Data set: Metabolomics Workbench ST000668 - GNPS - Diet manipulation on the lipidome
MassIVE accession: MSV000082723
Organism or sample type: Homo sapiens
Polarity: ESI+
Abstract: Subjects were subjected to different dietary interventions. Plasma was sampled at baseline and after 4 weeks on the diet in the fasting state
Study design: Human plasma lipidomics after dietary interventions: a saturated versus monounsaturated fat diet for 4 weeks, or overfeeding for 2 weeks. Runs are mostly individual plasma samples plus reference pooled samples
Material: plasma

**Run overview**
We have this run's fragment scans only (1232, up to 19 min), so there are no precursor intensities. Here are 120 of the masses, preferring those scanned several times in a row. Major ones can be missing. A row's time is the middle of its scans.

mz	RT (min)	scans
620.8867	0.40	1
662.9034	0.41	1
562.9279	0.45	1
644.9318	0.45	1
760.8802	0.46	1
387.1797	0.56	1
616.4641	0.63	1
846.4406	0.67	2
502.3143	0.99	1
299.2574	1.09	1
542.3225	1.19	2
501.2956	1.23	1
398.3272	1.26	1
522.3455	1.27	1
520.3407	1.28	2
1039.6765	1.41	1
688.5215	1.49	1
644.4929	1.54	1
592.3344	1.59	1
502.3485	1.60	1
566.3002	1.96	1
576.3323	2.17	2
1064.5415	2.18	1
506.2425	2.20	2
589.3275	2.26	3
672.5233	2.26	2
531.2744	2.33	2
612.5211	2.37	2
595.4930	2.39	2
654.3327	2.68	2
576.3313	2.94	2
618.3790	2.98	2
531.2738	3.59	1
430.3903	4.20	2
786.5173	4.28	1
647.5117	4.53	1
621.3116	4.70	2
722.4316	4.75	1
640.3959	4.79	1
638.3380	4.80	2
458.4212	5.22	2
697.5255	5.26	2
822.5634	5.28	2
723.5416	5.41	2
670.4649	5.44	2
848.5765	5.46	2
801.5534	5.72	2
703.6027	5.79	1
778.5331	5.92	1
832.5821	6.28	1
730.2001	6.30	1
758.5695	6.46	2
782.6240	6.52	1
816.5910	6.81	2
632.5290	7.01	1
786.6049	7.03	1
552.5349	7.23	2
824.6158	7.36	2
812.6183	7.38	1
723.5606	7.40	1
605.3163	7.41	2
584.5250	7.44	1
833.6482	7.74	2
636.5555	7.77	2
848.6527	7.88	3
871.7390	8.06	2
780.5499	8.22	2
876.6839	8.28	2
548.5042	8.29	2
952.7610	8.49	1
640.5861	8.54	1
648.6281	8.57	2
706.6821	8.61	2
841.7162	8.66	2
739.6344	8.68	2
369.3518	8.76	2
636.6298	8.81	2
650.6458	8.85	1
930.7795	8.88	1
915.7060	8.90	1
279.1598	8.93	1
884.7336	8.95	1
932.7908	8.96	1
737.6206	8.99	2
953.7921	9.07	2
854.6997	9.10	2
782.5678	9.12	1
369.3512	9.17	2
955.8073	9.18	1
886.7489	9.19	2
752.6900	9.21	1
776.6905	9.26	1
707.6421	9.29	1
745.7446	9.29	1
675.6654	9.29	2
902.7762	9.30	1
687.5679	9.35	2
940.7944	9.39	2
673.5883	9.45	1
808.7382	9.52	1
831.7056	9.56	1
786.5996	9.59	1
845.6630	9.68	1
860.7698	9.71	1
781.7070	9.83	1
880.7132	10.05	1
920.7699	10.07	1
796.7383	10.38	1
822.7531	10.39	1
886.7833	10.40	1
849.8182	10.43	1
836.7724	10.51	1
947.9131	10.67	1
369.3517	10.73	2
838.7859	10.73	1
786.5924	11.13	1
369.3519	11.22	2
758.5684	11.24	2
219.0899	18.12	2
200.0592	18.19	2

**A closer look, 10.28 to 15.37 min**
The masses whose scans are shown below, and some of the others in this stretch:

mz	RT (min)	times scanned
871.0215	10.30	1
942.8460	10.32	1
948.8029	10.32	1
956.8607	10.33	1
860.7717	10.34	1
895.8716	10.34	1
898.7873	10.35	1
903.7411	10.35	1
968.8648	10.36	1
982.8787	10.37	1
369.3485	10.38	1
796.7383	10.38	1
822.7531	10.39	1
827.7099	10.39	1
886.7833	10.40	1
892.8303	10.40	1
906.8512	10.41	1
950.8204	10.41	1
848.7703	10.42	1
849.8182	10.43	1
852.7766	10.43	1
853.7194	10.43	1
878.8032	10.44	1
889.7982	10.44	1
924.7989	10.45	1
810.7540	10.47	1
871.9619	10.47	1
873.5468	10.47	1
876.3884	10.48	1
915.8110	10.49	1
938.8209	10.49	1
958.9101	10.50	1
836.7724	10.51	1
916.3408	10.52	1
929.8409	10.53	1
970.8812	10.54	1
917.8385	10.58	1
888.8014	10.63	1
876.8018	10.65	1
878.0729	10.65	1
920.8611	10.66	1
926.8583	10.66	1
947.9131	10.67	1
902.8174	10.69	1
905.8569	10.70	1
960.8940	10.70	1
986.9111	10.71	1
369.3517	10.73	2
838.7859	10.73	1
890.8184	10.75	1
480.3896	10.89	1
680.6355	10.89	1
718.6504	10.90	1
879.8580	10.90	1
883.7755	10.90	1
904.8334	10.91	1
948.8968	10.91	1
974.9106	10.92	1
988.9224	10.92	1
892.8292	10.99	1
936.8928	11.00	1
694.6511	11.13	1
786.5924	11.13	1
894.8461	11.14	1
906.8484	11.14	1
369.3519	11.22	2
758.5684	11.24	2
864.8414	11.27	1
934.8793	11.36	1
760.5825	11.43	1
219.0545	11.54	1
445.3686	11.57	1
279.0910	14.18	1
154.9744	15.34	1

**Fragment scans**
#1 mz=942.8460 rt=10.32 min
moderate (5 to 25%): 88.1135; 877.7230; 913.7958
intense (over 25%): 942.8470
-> Tentative composition C60H112NO6+. This scan alone may not settle the call.

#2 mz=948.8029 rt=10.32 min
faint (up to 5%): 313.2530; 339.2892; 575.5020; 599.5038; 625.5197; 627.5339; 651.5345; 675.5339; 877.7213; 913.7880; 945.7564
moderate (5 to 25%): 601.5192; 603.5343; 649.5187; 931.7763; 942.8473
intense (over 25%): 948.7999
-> triacylglycerol; TG 58:8; C61H102O6; [M+NH4]+.
Fragment ions: 948.7999: C61H106NO6+ (precursor); 931.7763: C61H103O6+ loss of NH3; 877.7213: C57H97O6+ loss of C4H9N; 675.5339: C45H71O4+; 651.5345: C43H71O4+; 649.5187: C43H69O4+; 627.5339: C41H71O4+; 625.5197: C41H69O4+; 603.5343: C39H71O4+; 601.5192: C39H69O4+; 599.5038: C39H67O4+; 575.5020: C37H67O4+; 339.2892: C21H39O3+; 313.2530: C22H33O+

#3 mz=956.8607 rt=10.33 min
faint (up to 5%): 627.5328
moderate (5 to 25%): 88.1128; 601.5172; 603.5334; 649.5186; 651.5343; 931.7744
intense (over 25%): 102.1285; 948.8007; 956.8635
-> Ion formula C61H114NO6+; adduct and structure open.

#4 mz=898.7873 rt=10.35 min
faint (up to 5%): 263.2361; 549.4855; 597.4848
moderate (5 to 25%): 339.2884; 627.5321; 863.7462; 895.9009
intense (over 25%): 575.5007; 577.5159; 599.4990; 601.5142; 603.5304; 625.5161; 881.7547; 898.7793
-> triacylglycerol; TG 54:5; C57H100O6; [M+NH4]+.
Fragment ions: 898.7793: C57H104NO6+ (precursor); 881.7547: C57H101O6+ loss of NH3; 863.7462: C57H99O5+ loss of H2O + NH3; 627.5321: C41H71O4+; 625.5161: C41H69O4+; 603.5304: C39H71O4+; 601.5142: C39H69O4+; 599.4990: C39H67O4+; 597.4848: C39H65O4+; 577.5159: C37H69O4+; 575.5007: C37H67O4+; 549.4855: C35H65O4+; 339.2884: C21H39O3+; 263.2361: C18H31O+

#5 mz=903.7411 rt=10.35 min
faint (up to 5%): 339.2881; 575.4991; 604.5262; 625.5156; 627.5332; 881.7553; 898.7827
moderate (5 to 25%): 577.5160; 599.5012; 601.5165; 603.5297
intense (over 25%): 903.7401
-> Elutes with scan 4, and together they fit one molecule, C57H100O6, as [M+NH4]+ there and [M+Na]+ here. The ion is then C57H100NaO6+.

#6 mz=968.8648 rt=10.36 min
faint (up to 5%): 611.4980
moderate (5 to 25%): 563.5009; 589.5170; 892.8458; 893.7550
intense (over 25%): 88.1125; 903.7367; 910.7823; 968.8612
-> Tentative composition C62H114NO6+. Confidence 0.77.
Fragment ions: 968.8612: C62H114NO6+ (precursor); 910.7823: C58H104NO6+ loss of C4H10; 892.8458: C60H110NO3+ loss of C2H4O3; 611.4980: C40H67O4+; 589.5170: C38H69O4+; 563.5009: C36H67O4+

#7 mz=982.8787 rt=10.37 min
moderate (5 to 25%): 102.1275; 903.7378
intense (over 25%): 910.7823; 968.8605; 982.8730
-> Tentative composition C63H116NO6+. This scan alone may not settle the call. Confidence 0.77.
Fragment ions: 982.8730: C63H116NO6+ (precursor); 968.8605: C62H114NO6+ loss of CH2; 910.7823: C58H104NO6+ loss of C5H12

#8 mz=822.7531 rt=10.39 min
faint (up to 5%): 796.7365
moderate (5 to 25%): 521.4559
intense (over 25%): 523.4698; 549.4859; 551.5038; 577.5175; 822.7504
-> Lipid: TG 48:1 (C51H96O6, [M+NH4]+). Only the total of carbons and double bonds is known.
Fragment ions: 822.7504: C51H100NO6+ (precursor); 796.7365: C49H98NO6+ loss of C2H2; 577.5175: C37H69O4+; 551.5038: C35H67O4+; 549.4859: C35H65O4+; 523.4698: C33H63O4+; 521.4559: C33H61O4+

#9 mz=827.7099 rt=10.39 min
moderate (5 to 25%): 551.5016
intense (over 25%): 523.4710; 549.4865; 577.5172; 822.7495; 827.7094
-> Appears at about the same time as scan 8, and the two masses fit one molecule, C51H96O6, as [M+NH4]+ there and [M+Na]+ here. So this ion is probably C51H96NaO6+.

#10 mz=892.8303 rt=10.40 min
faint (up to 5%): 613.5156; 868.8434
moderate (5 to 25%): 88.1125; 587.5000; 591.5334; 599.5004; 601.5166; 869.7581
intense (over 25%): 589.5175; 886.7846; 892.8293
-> Tentative composition C56H110NO6+. This scan alone may not settle the call. Much of the strong signal is not assigned to this ion.

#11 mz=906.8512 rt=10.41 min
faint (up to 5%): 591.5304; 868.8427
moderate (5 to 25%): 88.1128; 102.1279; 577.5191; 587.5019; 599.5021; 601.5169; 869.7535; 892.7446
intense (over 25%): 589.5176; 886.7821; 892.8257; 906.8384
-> Tentative composition C57H112NO6+. This scan alone may not settle the call.

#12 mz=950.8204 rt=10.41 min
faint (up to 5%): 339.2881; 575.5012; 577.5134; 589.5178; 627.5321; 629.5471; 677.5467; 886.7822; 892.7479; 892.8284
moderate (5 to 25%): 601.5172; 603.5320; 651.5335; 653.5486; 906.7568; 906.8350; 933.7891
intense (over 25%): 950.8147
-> Ion formula C61H108NO6+; adduct and structure open. This scan alone may not settle the call. Confidence 0.93.
Fragment ions: 950.8147: C61H108NO6+ (precursor); 933.7891: C61H105O6+ loss of NH3; 906.7568: C58H100NO6+ loss of C3H8; 886.7822: C56H104NO6+ loss of C5H4; 677.5467: C45H73O4+; 653.5486: C43H73O4+; 651.5335: C43H71O4+; 629.5471: C41H73O4+; 627.5321: C41H71O4+; 603.5320: C39H71O4+; 601.5172: C39H69O4+; 589.5178: C38H69O4+; 575.5012: C37H67O4+; 339.2881: C21H39O3+

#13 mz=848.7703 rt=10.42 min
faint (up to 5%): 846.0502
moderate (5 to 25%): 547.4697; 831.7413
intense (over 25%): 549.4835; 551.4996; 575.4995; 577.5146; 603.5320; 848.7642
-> [M+NH4]+ of TG 50:2, C53H98O6 (rule-based lipid annotation).
Fragment ions: 848.7642: C53H102NO6+ (precursor); 831.7413: C53H99O6+ loss of NH3; 603.5320: C39H71O4+; 577.5146: C37H69O4+; 575.4995: C37H67O4+; 551.4996: C35H67O4+; 549.4835: C35H65O4+; 547.4697: C35H63O4+

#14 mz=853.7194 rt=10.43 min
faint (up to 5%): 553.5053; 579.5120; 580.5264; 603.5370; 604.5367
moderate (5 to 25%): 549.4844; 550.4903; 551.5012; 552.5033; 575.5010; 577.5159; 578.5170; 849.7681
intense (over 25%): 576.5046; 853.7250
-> Elutes with scan 13, and together they fit one molecule, C53H98O6, as [M+NH4]+ there and [M+Na]+ here. That would make the ion C53H98NaO6+.
Fragment ions: 853.7250: C53H98NaO6+ (precursor); 603.5370: C39H71O4+; 579.5120: C38H68NaO2+

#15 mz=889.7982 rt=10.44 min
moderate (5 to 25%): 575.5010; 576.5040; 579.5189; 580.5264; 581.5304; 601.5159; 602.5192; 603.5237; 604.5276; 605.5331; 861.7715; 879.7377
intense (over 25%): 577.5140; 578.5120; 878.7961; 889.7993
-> Ion formula C55H105N2O6+; adduct and structure open. This ion alone may not settle the call. Confidence 0.94.
Fragment ions: 889.7993: C55H105N2O6+ (precursor); 861.7715: C53H101N2O6+ loss of C2H4; 604.5276: C38H70NO4+; 580.5264: C36H70NO4+; 578.5120: C36H68NO4+

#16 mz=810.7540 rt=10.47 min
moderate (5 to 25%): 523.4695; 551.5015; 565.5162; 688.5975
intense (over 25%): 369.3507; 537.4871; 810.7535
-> [M+NH4]+ of TG 47:0, C50H96O6 (rule-based lipid annotation).
Fragment ions: 810.7535: C50H100NO6+ (precursor); 565.5162: C36H69O4+; 551.5015: C35H67O4+; 537.4871: C34H65O4+; 523.4695: C33H63O4+; 369.3507: C27H45+

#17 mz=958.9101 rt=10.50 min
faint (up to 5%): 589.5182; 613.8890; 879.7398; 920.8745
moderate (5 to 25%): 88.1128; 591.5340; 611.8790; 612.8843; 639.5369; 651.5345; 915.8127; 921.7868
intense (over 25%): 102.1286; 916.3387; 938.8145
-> By mass alone: 102.1286 C6H16N+, 88.1128 C5H14N+.

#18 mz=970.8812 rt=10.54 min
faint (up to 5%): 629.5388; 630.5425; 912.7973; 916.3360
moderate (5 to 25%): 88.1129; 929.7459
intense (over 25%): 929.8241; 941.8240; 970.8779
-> Tentative composition C62H116NO6+. This scan alone may not settle the call.

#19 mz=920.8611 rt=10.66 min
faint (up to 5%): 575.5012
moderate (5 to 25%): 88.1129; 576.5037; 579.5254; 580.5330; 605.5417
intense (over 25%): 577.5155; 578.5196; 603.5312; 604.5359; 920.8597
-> Tentative composition C58H114NO6+. This scan alone may not settle the call.

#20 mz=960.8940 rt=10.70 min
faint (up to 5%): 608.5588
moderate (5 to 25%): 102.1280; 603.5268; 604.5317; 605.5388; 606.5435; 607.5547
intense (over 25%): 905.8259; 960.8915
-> Tentative composition C61H118NO6+.

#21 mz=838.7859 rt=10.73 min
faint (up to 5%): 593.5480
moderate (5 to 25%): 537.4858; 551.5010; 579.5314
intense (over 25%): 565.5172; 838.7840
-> Lipid: TG 49:0 (C52H100O6, [M+NH4]+).
Fragment ions: 838.7840: C52H104NO6+ (precursor); 593.5480: C38H73O4+; 579.5314: C37H71O4+; 565.5172: C36H69O4+; 551.5010: C35H67O4+; 537.4858: C34H65O4+

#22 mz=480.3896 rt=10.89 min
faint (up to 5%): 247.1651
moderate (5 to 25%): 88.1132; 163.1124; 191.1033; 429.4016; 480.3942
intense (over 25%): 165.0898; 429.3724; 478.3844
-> By mass alone: 163.1124 C11H15O+, 88.1132 C5H14N+.

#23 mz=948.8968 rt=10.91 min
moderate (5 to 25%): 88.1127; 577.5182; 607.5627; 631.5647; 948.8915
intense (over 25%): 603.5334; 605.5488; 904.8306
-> Ion formula C60H118NO6+; adduct and structure open. Confidence 0.93. Class: Glycerolipids.
Fragment ions: 948.8915: C60H118NO6+ (precursor); 904.8306: C57H110NO6+ loss of C3H8; 607.5627: C39H75O4+; 605.5488: C39H73O4+; 577.5182: C37H69O4+

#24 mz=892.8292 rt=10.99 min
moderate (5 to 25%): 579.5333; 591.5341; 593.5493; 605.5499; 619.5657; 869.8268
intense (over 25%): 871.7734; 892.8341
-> [M+NH4]+ of TG 53:1, C56H106O6 (rule-based lipid annotation).
Fragment ions: 892.8341: C56H110NO6+ (precursor); 619.5657: C40H75O4+; 605.5499: C39H73O4+; 593.5493: C38H73O4+; 591.5341: C38H71O4+; 579.5333: C37H71O4+

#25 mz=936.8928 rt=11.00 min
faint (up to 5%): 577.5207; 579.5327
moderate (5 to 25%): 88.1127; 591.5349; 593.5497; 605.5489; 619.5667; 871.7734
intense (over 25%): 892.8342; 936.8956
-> Ion formula C59H118NO6+; adduct and structure open. Confidence 0.97.
Fragment ions: 936.8956: C59H118NO6+ (precursor); 892.8342: C56H110NO6+ loss of C3H8; 593.5497: C38H73O4+; 579.5327: C37H71O4+

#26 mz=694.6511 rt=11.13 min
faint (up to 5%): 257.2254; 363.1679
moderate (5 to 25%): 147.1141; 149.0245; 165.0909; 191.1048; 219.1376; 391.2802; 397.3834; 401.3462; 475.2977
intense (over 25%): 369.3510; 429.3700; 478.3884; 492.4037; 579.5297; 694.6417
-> Lipid: CE 20:2 (C47H80O2, [M+NH4]+). The chain is known only by its carbons and double bonds.
Fragment ions: 694.6417: C47H84NO2+ (precursor); 429.3700: C29H49O2+; 397.3834: C29H49+; 369.3510: C27H45+; 257.2254: C19H29+; 219.1376: C14H19O2+; 165.0909: C10H13O2+

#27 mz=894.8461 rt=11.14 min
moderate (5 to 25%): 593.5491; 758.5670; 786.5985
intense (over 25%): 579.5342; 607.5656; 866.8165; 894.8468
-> Ion formula C56H112NO6+; adduct and structure open. Confidence 1.00. Class: Glycerolipids.
Fragment ions: 894.8468: C56H112NO6+ (precursor); 866.8165: C54H108NO6+ loss of C2H4; 607.5656: C39H75O4+; 593.5491: C38H73O4+; 579.5342: C37H71O4+

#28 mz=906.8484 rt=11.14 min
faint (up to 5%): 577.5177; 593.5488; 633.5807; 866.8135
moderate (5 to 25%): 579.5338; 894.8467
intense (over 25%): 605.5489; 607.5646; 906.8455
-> Ion formula C57H112NO6+; adduct and structure open. Confidence 1.00.
Fragment ions: 906.8455: C57H112NO6+ (precursor); 866.8135: C54H108NO6+ loss of C3H4; 633.5807: C41H77O4+; 607.5646: C39H75O4+; 605.5489: C39H73O4+; 593.5488: C38H73O4+; 579.5338: C37H71O4+; 577.5177: C37H69O4+

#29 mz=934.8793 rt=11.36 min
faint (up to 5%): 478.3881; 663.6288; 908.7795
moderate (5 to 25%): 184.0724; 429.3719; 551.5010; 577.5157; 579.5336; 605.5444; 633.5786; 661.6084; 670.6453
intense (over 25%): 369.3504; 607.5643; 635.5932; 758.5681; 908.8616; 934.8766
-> Ion formula C59H116NO6+; adduct and structure open. Confidence 0.94.
Fragment ions: 934.8766: C59H116NO6+ (precursor); 908.8616: C57H114NO6+ loss of C2H2; 663.6288: C43H83O4+; 661.6084: C43H81O4+; 635.5932: C41H79O4+; 633.5786: C41H77O4+; 607.5643: C39H75O4+; 579.5336: C37H71O4+; 577.5157: C37H69O4+; 551.5010: C35H67O4+; 478.3881: C29H52NO4+; 429.3719: C29H49O2+; 369.3504: C27H45+

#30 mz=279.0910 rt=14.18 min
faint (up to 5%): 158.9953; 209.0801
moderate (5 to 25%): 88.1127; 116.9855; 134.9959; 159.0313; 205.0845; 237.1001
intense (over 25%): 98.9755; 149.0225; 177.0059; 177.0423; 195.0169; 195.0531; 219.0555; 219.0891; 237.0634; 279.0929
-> Probably not a sample metabolite as such: calcium adduct ion, CaC10H23O4S+. Confidence 0.68.

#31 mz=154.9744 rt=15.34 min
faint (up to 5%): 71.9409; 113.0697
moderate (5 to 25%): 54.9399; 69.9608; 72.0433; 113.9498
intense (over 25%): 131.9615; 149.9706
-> Likely inorganic or metal-containing ion. Confidence 0.80.

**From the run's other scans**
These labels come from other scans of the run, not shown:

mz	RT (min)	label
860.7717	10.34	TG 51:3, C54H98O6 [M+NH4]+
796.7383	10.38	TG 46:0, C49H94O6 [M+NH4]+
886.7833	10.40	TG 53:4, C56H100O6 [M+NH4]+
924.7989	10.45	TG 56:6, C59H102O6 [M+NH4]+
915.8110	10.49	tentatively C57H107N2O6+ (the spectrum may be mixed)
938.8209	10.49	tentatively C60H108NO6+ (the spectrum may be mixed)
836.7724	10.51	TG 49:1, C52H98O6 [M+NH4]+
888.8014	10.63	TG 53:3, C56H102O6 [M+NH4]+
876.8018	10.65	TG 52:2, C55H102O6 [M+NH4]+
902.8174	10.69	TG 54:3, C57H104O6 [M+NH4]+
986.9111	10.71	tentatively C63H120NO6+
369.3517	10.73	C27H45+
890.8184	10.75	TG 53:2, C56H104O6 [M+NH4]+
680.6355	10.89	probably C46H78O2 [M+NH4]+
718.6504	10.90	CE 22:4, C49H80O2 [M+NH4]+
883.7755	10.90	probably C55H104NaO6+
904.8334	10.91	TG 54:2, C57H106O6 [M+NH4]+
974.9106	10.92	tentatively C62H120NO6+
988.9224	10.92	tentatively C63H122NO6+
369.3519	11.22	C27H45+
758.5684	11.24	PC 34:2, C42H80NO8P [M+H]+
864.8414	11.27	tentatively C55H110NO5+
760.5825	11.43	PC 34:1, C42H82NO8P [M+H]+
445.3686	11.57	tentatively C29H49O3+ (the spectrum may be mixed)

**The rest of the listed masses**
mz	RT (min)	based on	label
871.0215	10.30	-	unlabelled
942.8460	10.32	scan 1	tentatively C60H112NO6+
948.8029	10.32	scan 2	TG 58:8, C61H102O6 [M+NH4]+
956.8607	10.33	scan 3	probably C61H114NO6+
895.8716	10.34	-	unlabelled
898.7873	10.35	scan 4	TG 54:5, C57H100O6 [M+NH4]+
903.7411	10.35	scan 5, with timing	probably [M+Na]+ of the molecule that gives 898.7873 (TG 54:5)
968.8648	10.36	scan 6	tentatively C62H114NO6+
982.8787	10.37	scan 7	tentatively C63H116NO6+
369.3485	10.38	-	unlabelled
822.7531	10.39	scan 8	TG 48:1, C51H96O6 [M+NH4]+
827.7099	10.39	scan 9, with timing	probably [M+Na]+ of the molecule that gives 822.7531 (TG 48:1)
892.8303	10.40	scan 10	tentatively C56H110NO6+ (the spectrum may be mixed)
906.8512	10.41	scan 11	tentatively C57H112NO6+
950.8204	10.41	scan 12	probably C61H108NO6+
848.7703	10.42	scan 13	TG 50:2, C53H98O6 [M+NH4]+
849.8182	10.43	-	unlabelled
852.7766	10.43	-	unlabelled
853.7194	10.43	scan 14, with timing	probably [M+Na]+ of the molecule that gives 848.7703 (TG 50:2)
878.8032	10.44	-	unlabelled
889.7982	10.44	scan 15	probably C55H105N2O6+
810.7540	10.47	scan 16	TG 47:0, C50H96O6 [M+NH4]+
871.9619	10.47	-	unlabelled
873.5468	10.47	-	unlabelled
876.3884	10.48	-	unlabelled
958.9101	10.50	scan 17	unlabelled
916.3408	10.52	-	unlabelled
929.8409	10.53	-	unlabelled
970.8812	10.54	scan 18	tentatively C62H116NO6+
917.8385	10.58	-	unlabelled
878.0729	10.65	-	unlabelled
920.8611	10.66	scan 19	tentatively C58H114NO6+
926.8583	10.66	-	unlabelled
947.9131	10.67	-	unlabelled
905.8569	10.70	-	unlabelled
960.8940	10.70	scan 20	tentatively C61H118NO6+
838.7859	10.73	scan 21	TG 49:0, C52H100O6 [M+NH4]+
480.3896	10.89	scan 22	unlabelled
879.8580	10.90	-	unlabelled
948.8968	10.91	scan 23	C60H118NO6+
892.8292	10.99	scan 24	TG 53:1, C56H106O6 [M+NH4]+
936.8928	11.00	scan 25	C59H118NO6+
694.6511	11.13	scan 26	CE 20:2, C47H80O2 [M+NH4]+
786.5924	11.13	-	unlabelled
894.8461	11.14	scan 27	C56H112NO6+
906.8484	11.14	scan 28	C57H112NO6+
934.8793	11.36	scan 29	C59H116NO6+
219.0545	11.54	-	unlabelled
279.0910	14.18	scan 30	probably a calcium adduct ion
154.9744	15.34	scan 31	probably an inorganic or metal-containing ion

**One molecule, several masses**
- At 10.35 min, 2 masses probably come from one molecule, TG 54:5 (C57H100O6): 898.7873 [M+NH4]+ and 903.7411 [M+Na]+.
- At 10.39 min, 2 masses probably come from one molecule, TG 48:1 (C51H96O6): 822.7531 [M+NH4]+ and 827.7099 [M+Na]+.
- At 10.42 min, 2 masses probably come from one molecule, TG 50:2 (C53H98O6): 848.7703 [M+NH4]+ and 853.7194 [M+Na]+.